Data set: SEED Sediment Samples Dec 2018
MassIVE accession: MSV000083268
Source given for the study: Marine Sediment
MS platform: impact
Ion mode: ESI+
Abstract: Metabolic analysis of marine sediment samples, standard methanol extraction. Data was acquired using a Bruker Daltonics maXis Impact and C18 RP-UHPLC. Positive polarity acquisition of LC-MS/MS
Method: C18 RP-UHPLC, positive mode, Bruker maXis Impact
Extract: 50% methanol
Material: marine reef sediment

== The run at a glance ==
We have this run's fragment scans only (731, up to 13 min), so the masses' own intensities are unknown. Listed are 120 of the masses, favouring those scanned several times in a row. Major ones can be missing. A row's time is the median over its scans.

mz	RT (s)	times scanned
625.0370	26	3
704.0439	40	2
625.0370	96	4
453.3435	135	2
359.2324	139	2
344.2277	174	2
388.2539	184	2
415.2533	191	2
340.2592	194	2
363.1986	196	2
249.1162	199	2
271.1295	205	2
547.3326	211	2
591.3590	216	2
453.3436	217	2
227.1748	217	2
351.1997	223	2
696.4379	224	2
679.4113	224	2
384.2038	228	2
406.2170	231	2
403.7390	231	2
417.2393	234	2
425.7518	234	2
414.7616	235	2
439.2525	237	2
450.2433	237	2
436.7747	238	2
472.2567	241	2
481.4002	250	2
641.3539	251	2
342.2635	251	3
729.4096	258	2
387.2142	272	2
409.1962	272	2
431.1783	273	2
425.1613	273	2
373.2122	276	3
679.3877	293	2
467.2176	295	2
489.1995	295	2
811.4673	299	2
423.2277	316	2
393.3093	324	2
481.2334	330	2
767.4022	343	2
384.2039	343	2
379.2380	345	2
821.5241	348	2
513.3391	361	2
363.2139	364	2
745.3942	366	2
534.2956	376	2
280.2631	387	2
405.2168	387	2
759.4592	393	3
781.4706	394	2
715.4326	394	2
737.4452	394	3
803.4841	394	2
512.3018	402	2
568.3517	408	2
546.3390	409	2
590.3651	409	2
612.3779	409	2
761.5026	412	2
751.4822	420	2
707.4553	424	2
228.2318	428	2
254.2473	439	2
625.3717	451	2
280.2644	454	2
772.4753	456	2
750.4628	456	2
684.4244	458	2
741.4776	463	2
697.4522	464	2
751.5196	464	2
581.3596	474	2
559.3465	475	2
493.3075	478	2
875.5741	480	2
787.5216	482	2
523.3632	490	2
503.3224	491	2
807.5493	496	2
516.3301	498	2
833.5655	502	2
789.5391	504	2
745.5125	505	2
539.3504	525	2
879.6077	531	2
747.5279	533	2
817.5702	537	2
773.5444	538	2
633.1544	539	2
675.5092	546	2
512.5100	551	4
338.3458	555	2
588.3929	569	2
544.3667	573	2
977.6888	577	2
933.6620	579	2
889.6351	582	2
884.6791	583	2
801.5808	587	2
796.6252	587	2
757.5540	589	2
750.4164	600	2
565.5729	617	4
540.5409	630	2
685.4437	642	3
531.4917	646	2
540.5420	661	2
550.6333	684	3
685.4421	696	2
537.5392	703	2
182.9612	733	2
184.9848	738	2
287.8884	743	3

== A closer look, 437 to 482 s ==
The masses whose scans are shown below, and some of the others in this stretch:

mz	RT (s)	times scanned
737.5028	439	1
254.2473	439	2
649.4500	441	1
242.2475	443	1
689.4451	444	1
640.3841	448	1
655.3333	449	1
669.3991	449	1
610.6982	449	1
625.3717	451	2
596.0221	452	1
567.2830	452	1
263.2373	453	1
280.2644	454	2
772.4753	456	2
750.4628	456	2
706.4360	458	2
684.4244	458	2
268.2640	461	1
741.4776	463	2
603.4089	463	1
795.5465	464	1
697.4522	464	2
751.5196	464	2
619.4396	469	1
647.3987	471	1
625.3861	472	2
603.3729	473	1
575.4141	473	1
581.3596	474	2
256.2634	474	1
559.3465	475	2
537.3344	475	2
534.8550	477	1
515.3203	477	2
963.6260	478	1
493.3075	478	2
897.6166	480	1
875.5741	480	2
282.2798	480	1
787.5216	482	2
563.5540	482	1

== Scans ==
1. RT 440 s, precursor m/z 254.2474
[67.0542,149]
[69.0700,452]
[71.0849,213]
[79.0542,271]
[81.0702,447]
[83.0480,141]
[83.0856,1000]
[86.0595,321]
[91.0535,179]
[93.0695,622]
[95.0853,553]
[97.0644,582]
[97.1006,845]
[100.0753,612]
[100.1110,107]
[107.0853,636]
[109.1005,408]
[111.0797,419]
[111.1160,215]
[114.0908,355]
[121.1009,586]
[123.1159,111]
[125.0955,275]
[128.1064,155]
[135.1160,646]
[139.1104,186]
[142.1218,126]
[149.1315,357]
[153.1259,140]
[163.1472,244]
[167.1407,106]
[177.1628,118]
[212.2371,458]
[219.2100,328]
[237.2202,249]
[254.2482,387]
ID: Ion C16H32NO+, likely [M+H]+ of C16H31NO; structure open. Class: Fatty Acyls.
Peak formulas, by exact mass:
- 254.2482: C16H32NO+ (precursor)
- 237.2202: C16H29O+ (loss of NH3)
- 219.2100: C16H27+ (loss of H2O + NH3)
- 212.2371: C14H30N+ (loss of C2H2O)
- 177.1628: C13H21+
- 153.1259: C10H17O+
- 142.1218: C8H16NO+
- 139.1104: C9H15O+
- 135.1160: C10H15+
- 128.1064: C7H14NO+
- 125.0955: C8H13O+
- 123.1159: C9H15+
- 121.1009: C9H13+
- 114.0908: C6H12NO+
- 111.1160: C8H15+
- 111.0797: C7H11O+
- 109.1005: C8H13+
- 107.0853: C8H11+
- 100.1110: C6H14N+
- 100.0753: C5H10NO+
- 97.1006: C7H13+
- 97.0644: C6H9O+
- 95.0853: C7H11+
- 93.0695: C7H9+
- 91.0535: C7H7+
- 86.0595: C4H8NO+
- 83.0856: C6H11+
- 83.0480: C5H7O+
- 81.0702: C6H9+
- 79.0542: C6H7+
- 71.0849: C5H11+
- 69.0700: C5H9+
- 67.0542: C5H7+

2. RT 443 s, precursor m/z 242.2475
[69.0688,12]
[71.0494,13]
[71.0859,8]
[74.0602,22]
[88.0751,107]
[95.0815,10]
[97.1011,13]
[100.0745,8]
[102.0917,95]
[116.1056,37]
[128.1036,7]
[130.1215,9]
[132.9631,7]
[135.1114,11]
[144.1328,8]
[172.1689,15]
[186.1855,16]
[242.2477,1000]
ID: Ion C15H32NO+, likely [M+H]+ of C15H31NO; structure open.
Peak formulas, by exact mass:
- 242.2477: C15H32NO+ (precursor)
- 172.1689: C10H22NO+ (loss of C5H10)
- 130.1215: C7H16NO+
- 116.1056: C6H14NO+
- 102.0917: C5H12NO+
- 100.0745: C5H10NO+
- 97.1011: C7H13+
- 88.0751: C4H10NO+
- 74.0602: C3H8NO+
- 71.0859: C5H11+
- 71.0494: C4H7O+
- 69.0688: C5H9+

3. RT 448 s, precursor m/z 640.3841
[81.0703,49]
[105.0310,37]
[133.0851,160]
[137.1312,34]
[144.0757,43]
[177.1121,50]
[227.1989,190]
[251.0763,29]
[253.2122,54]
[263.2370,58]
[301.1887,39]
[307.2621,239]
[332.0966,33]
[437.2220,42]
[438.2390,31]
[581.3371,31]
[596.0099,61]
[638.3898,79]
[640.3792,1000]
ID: By mass alone: 144.0757 C5H10N3O2+, 133.0851 C6H13O3+.

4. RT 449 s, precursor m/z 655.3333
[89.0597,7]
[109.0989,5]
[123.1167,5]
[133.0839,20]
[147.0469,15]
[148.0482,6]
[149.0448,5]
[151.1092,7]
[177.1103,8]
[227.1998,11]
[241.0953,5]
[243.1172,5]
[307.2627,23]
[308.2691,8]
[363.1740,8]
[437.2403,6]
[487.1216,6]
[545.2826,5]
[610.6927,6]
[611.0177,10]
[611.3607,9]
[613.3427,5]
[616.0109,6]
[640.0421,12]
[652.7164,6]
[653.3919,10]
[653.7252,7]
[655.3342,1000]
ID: By mass alone: 123.1167 C9H15+, 89.0597 C4H9O2+.

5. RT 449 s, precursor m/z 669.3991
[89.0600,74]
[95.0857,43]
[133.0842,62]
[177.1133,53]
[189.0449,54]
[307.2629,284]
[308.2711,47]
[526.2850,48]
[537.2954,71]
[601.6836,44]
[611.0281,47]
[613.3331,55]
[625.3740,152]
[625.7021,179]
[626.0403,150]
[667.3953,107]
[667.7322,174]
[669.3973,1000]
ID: Losses from the precursor: C4H8 to 613.3331. By mass alone: 95.0857 C7H11+.

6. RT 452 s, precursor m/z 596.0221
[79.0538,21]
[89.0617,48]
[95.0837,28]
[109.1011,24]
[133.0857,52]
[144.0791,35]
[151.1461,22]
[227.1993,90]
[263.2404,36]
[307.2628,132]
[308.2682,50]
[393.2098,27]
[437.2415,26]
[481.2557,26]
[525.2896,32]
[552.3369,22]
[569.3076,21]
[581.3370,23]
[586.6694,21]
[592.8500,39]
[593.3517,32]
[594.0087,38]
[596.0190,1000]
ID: By mass alone: 133.0857 C6H13O3+, 109.1011 C8H13+, 79.0538 C6H7+.

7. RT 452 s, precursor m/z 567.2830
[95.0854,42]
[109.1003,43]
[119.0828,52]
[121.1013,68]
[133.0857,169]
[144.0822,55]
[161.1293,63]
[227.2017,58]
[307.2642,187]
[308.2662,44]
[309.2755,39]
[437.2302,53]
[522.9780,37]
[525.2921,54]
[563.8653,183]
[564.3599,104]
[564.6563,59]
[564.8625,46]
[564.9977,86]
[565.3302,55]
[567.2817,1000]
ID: By mass alone: 133.0857 C6H13O3+, 121.1013 C9H13+, 109.1003 C8H13+, 95.0854 C7H11+.

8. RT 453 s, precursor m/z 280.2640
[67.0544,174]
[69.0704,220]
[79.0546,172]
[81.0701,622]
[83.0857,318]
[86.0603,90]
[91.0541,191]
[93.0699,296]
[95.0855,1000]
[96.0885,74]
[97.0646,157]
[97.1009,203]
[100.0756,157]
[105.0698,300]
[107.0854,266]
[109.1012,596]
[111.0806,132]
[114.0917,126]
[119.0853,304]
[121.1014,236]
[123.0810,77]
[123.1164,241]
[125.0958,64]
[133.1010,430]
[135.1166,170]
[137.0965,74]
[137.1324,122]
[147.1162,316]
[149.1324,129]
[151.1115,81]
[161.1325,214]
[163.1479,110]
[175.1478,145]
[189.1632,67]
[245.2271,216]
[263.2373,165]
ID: Tentatively the lipid FA 18:2 amide (C18H33NO, [M+H]+).
Peak formulas, by exact mass:
- 163.1479: C12H19+
- 151.1115: C10H15O+
- 149.1324: C11H17+
- 147.1162: C11H15+
- 137.1324: C10H17+
- 137.0965: C9H13O+
- 135.1166: C10H15+
- 133.1010: C10H13+
- 125.0958: C8H13O+
- 123.1164: C9H15+
- 121.1014: C9H13+
- 119.0853: C9H11+
- 114.0917: C6H12NO+
- 111.0806: C7H11O+
- 109.1012: C8H13+
- 107.0854: C8H11+
- 105.0698: C8H9+
- 100.0756: C5H10NO+
- 97.1009: C7H13+
- 97.0646: C6H9O+
- 95.0855: C7H11+
- 93.0699: C7H9+
- 91.0541: C7H7+
- 86.0603: C4H8NO+
- 83.0857: C6H11+
- 81.0701: C6H9+
- 79.0546: C6H7+
- 69.0704: C5H9+
- 67.0544: C5H7+

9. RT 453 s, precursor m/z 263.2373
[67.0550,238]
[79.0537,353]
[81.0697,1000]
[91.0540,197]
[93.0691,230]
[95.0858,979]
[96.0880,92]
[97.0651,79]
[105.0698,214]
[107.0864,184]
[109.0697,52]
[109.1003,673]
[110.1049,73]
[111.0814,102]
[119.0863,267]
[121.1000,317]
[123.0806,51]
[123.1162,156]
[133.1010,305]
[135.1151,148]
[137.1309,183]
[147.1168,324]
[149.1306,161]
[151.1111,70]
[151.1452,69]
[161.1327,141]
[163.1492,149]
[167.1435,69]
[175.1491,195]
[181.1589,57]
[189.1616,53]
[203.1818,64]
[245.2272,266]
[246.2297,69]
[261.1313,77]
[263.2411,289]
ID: Appears at about the same time as scan 8, and the two masses fit one molecule, C18H33NO, as [M+H]+ there and [M+H-NH3]+ here. That would make the ion C18H31O+.
Peak formulas, by exact mass:
- 181.1589: C12H21O+ (loss of C6H10)
- 161.1327: C12H17+
- 151.1111: C10H15O+
- 147.1168: C11H15+
- 133.1010: C10H13+
- 123.1162: C9H15+
- 123.0806: C8H11O+
- 121.1000: C9H13+
- 109.1003: C8H13+
- 105.0698: C8H9+
- 97.0651: C6H9O+
- 95.0858: C7H11+
- 93.0691: C7H9+
- 91.0540: C7H7+
- 81.0697: C6H9+
- 79.0537: C6H7+

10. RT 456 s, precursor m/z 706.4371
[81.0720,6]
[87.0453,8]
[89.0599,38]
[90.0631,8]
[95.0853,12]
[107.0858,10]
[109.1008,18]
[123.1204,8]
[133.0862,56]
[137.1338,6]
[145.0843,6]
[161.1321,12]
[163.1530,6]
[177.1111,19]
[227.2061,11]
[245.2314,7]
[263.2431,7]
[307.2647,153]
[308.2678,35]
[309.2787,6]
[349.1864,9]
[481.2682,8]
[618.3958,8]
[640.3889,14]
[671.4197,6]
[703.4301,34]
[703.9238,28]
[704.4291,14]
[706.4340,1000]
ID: By mass alone: 161.1321 C12H17+, 109.1008 C8H13+, 95.0853 C7H11+, 89.0599 C4H9O2+.

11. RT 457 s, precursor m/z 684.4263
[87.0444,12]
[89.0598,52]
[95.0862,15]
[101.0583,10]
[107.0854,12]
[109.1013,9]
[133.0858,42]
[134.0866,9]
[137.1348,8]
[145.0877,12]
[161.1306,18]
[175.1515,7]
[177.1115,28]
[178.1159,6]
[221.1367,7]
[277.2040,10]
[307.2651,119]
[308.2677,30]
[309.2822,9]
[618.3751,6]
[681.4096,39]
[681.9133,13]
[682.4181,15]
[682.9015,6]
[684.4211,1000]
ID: By mass alone: 133.0858 C6H13O3+, 109.1013 C8H13+, 107.0854 C8H11+, 89.0598 C4H9O2+.

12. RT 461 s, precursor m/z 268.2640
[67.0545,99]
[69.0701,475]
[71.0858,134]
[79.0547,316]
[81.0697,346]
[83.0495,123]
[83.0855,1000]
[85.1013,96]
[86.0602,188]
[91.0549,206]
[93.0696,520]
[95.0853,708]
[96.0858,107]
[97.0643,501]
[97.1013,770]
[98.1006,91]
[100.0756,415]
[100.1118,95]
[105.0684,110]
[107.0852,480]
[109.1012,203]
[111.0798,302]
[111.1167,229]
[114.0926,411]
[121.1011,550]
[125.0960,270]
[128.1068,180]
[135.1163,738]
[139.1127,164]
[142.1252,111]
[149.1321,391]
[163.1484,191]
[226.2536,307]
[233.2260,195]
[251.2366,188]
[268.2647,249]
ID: Ion C17H34NO+, likely [M+H]+ of C17H33NO; structure open.
Peak formulas, by exact mass:
- 268.2647: C17H34NO+ (precursor)
- 251.2366: C17H31O+ (loss of NH3)
- 233.2260: C17H29+ (loss of H2O + NH3)
- 135.1163: C10H15+
- 128.1068: C7H14NO+
- 125.0960: C8H13O+
- 121.1011: C9H13+
- 111.1167: C8H15+
- 111.0798: C7H11O+
- 109.1012: C8H13+
- 107.0852: C8H11+
- 100.1118: C6H14N+
- 100.0756: C5H10NO+
- 97.1013: C7H13+
- 97.0643: C6H9O+
- 95.0853: C7H11+
- 93.0696: C7H9+
- 86.0602: C4H8NO+
- 85.1013: C6H13+
- 83.0855: C6H11+
- 83.0495: C5H7O+
- 81.0697: C6H9+
- 79.0547: C6H7+
- 71.0858: C5H11+
- 69.0701: C5H9+
- 67.0545: C5H7+

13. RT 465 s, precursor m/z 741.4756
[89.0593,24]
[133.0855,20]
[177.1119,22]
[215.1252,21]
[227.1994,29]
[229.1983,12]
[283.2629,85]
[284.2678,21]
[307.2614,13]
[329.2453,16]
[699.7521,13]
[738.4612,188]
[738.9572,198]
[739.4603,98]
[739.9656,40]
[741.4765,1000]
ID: By mass alone: 133.0855 C6H13O3+, 89.0593 C4H9O2+.

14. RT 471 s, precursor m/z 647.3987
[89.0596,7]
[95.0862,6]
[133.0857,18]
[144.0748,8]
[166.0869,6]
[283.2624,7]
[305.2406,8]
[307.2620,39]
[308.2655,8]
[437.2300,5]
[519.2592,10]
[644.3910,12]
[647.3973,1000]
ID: By mass alone: 133.0857 C6H13O3+, 89.0596 C4H9O2+.

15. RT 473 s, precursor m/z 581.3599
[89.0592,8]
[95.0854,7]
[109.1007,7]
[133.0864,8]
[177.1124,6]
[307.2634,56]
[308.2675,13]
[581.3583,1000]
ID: By mass alone: 109.1007 C8H13+, 95.0854 C7H11+, 89.0592 C4H9O2+.

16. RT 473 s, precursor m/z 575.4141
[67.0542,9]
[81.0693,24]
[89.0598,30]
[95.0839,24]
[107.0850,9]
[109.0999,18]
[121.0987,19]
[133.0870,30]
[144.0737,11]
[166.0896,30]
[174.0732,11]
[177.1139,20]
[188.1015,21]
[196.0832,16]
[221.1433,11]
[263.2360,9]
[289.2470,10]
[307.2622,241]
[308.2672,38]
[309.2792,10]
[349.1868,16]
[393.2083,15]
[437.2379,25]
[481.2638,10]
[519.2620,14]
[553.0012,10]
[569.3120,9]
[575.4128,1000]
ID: By mass alone: 89.0598 C4H9O2+, 81.0693 C6H9+.

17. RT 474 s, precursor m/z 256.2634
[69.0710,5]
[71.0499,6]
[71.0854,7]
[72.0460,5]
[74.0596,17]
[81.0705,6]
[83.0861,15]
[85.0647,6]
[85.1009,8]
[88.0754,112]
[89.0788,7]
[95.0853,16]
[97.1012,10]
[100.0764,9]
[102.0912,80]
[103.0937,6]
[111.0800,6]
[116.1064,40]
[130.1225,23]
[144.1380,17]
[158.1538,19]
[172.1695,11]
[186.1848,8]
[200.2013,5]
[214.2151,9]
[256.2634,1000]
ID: [M+H]+, C16H33NO, CCCCCCCCCCCCCCCC(N)=O, Palmitamide [level 2] Lipid shorthand: FA 16:0 amide. Branching and double-bond position are not determined by this spectrum. Compound class: Lipids and lipid-like molecules > Fatty Acyls.
Peak formulas, by exact mass:
- 256.2634: C16H34NO+ (precursor)
- 186.1848: C11H24NO+ (loss of C5H10)
- 172.1695: C10H22NO+ (loss of C6H12)
- 158.1538: C9H20NO+ (loss of C7H14)
- 144.1380: C8H18NO+
- 130.1225: C7H16NO+
- 116.1064: C6H14NO+
- 102.0912: C5H12NO+
- 97.1012: C7H13+
- 88.0754: C4H10NO+
- 85.1009: C6H13+
- 83.0861: C6H11+
- 81.0705: C6H9+
- 74.0596: C3H8NO+
- 71.0854: C5H11+
- 71.0499: C4H7O+

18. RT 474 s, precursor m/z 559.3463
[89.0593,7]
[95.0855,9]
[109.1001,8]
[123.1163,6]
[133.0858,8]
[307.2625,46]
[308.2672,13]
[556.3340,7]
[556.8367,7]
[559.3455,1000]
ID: By mass alone: 133.0858 C6H13O3+, 123.1163 C9H15+, 95.0855 C7H11+, 89.0593 C4H9O2+.

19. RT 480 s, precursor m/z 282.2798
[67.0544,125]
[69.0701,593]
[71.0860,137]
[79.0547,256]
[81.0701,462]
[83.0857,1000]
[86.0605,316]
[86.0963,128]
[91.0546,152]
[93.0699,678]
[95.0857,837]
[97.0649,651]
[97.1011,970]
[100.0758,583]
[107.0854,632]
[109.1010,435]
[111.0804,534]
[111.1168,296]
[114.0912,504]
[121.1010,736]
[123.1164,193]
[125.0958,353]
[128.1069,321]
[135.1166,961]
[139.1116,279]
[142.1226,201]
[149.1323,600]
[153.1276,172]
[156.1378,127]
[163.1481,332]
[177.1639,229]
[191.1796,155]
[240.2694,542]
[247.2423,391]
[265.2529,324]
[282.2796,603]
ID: The ion is C18H36NO+. Class: Fatty Acyls.
Peak formulas, by exact mass:
- 282.2796: C18H36NO+ (precursor)
- 156.1378: C9H18NO+
- 153.1276: C10H17O+
- 149.1323: C11H17+
- 142.1226: C8H16NO+
- 139.1116: C9H15O+
- 135.1166: C10H15+
- 128.1069: C7H14NO+
- 125.0958: C8H13O+
- 123.1164: C9H15+
- 121.1010: C9H13+
- 114.0912: C6H12NO+
- 111.1168: C8H15+
- 111.0804: C7H11O+
- 109.1010: C8H13+
- 107.0854: C8H11+
- 100.0758: C5H10NO+
- 97.1011: C7H13+
- 97.0649: C6H9O+
- 95.0857: C7H11+
- 93.0699: C7H9+
- 91.0546: C7H7+
- 86.0963: C5H12N+
- 86.0605: C4H8NO+
- 83.0857: C6H11+
- 81.0701: C6H9+
- 79.0547: C6H7+
- 71.0860: C5H11+
- 69.0701: C5H9+
- 67.0544: C5H7+

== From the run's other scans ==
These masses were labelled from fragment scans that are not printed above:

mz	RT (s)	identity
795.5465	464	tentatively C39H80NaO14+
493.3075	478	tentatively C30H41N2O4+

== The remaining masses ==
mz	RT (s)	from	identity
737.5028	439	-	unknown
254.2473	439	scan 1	probably C16H31NO [M+H]+
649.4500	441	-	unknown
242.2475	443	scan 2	probably C15H31NO [M+H]+
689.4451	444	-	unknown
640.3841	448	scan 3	unknown
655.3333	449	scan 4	unknown
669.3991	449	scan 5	unknown
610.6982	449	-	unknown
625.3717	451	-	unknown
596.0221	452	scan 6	unknown
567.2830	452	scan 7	unknown
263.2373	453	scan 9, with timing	probably [M+H-NH3]+ of the molecule that gives 280.2644 (tentatively FA 18:2 amide)
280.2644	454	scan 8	tentatively FA 18:2 amide, C18H33NO [M+H]+
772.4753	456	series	probably an ethoxylated polymer, in a series 44.026 Da apart in neutral mass
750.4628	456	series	probably an ethoxylated polymer, in a series 44.026 Da apart in neutral mass
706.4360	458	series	probably an ethoxylated polymer, in a series 44.026 Da apart in neutral mass
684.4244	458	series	probably an ethoxylated polymer, in a series 44.026 Da apart in neutral mass
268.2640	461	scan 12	probably C17H33NO [M+H]+
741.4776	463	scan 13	unknown
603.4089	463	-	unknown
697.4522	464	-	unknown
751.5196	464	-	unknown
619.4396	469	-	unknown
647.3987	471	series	probably an ethoxylated polymer, in a series 44.026 Da apart in neutral mass
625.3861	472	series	probably an ethoxylated polymer, in a series 44.026 Da apart in neutral mass
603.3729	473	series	probably an ethoxylated polymer, in a series 44.026 Da apart in neutral mass
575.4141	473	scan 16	unknown
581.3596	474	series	probably an ethoxylated polymer, in a series 44.026 Da apart in neutral mass
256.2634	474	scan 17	putatively Palmitamide or an isomer, C16H33NO [M+H]+, usually a lab contaminant
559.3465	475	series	probably an ethoxylated polymer, in a series 44.026 Da apart in neutral mass
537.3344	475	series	probably an ethoxylated polymer, in a series 44.026 Da apart in neutral mass
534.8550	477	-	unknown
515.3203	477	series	probably an ethoxylated polymer, in a series 44.026 Da apart in neutral mass
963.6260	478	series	probably an ethoxylated polymer, in a series 44.026 Da apart in neutral mass
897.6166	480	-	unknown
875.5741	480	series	probably an ethoxylated polymer, in a series 44.026 Da apart in neutral mass
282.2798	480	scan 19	C18H36NO+
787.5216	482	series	probably an ethoxylated polymer, in a series 44.026 Da apart in neutral mass
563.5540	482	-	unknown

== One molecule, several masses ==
- At 454 s, 2 masses probably come from one molecule, tentatively FA 18:2 amide (C18H33NO): 280.2644 [M+H]+ and 263.2373 [M+H-NH3]+.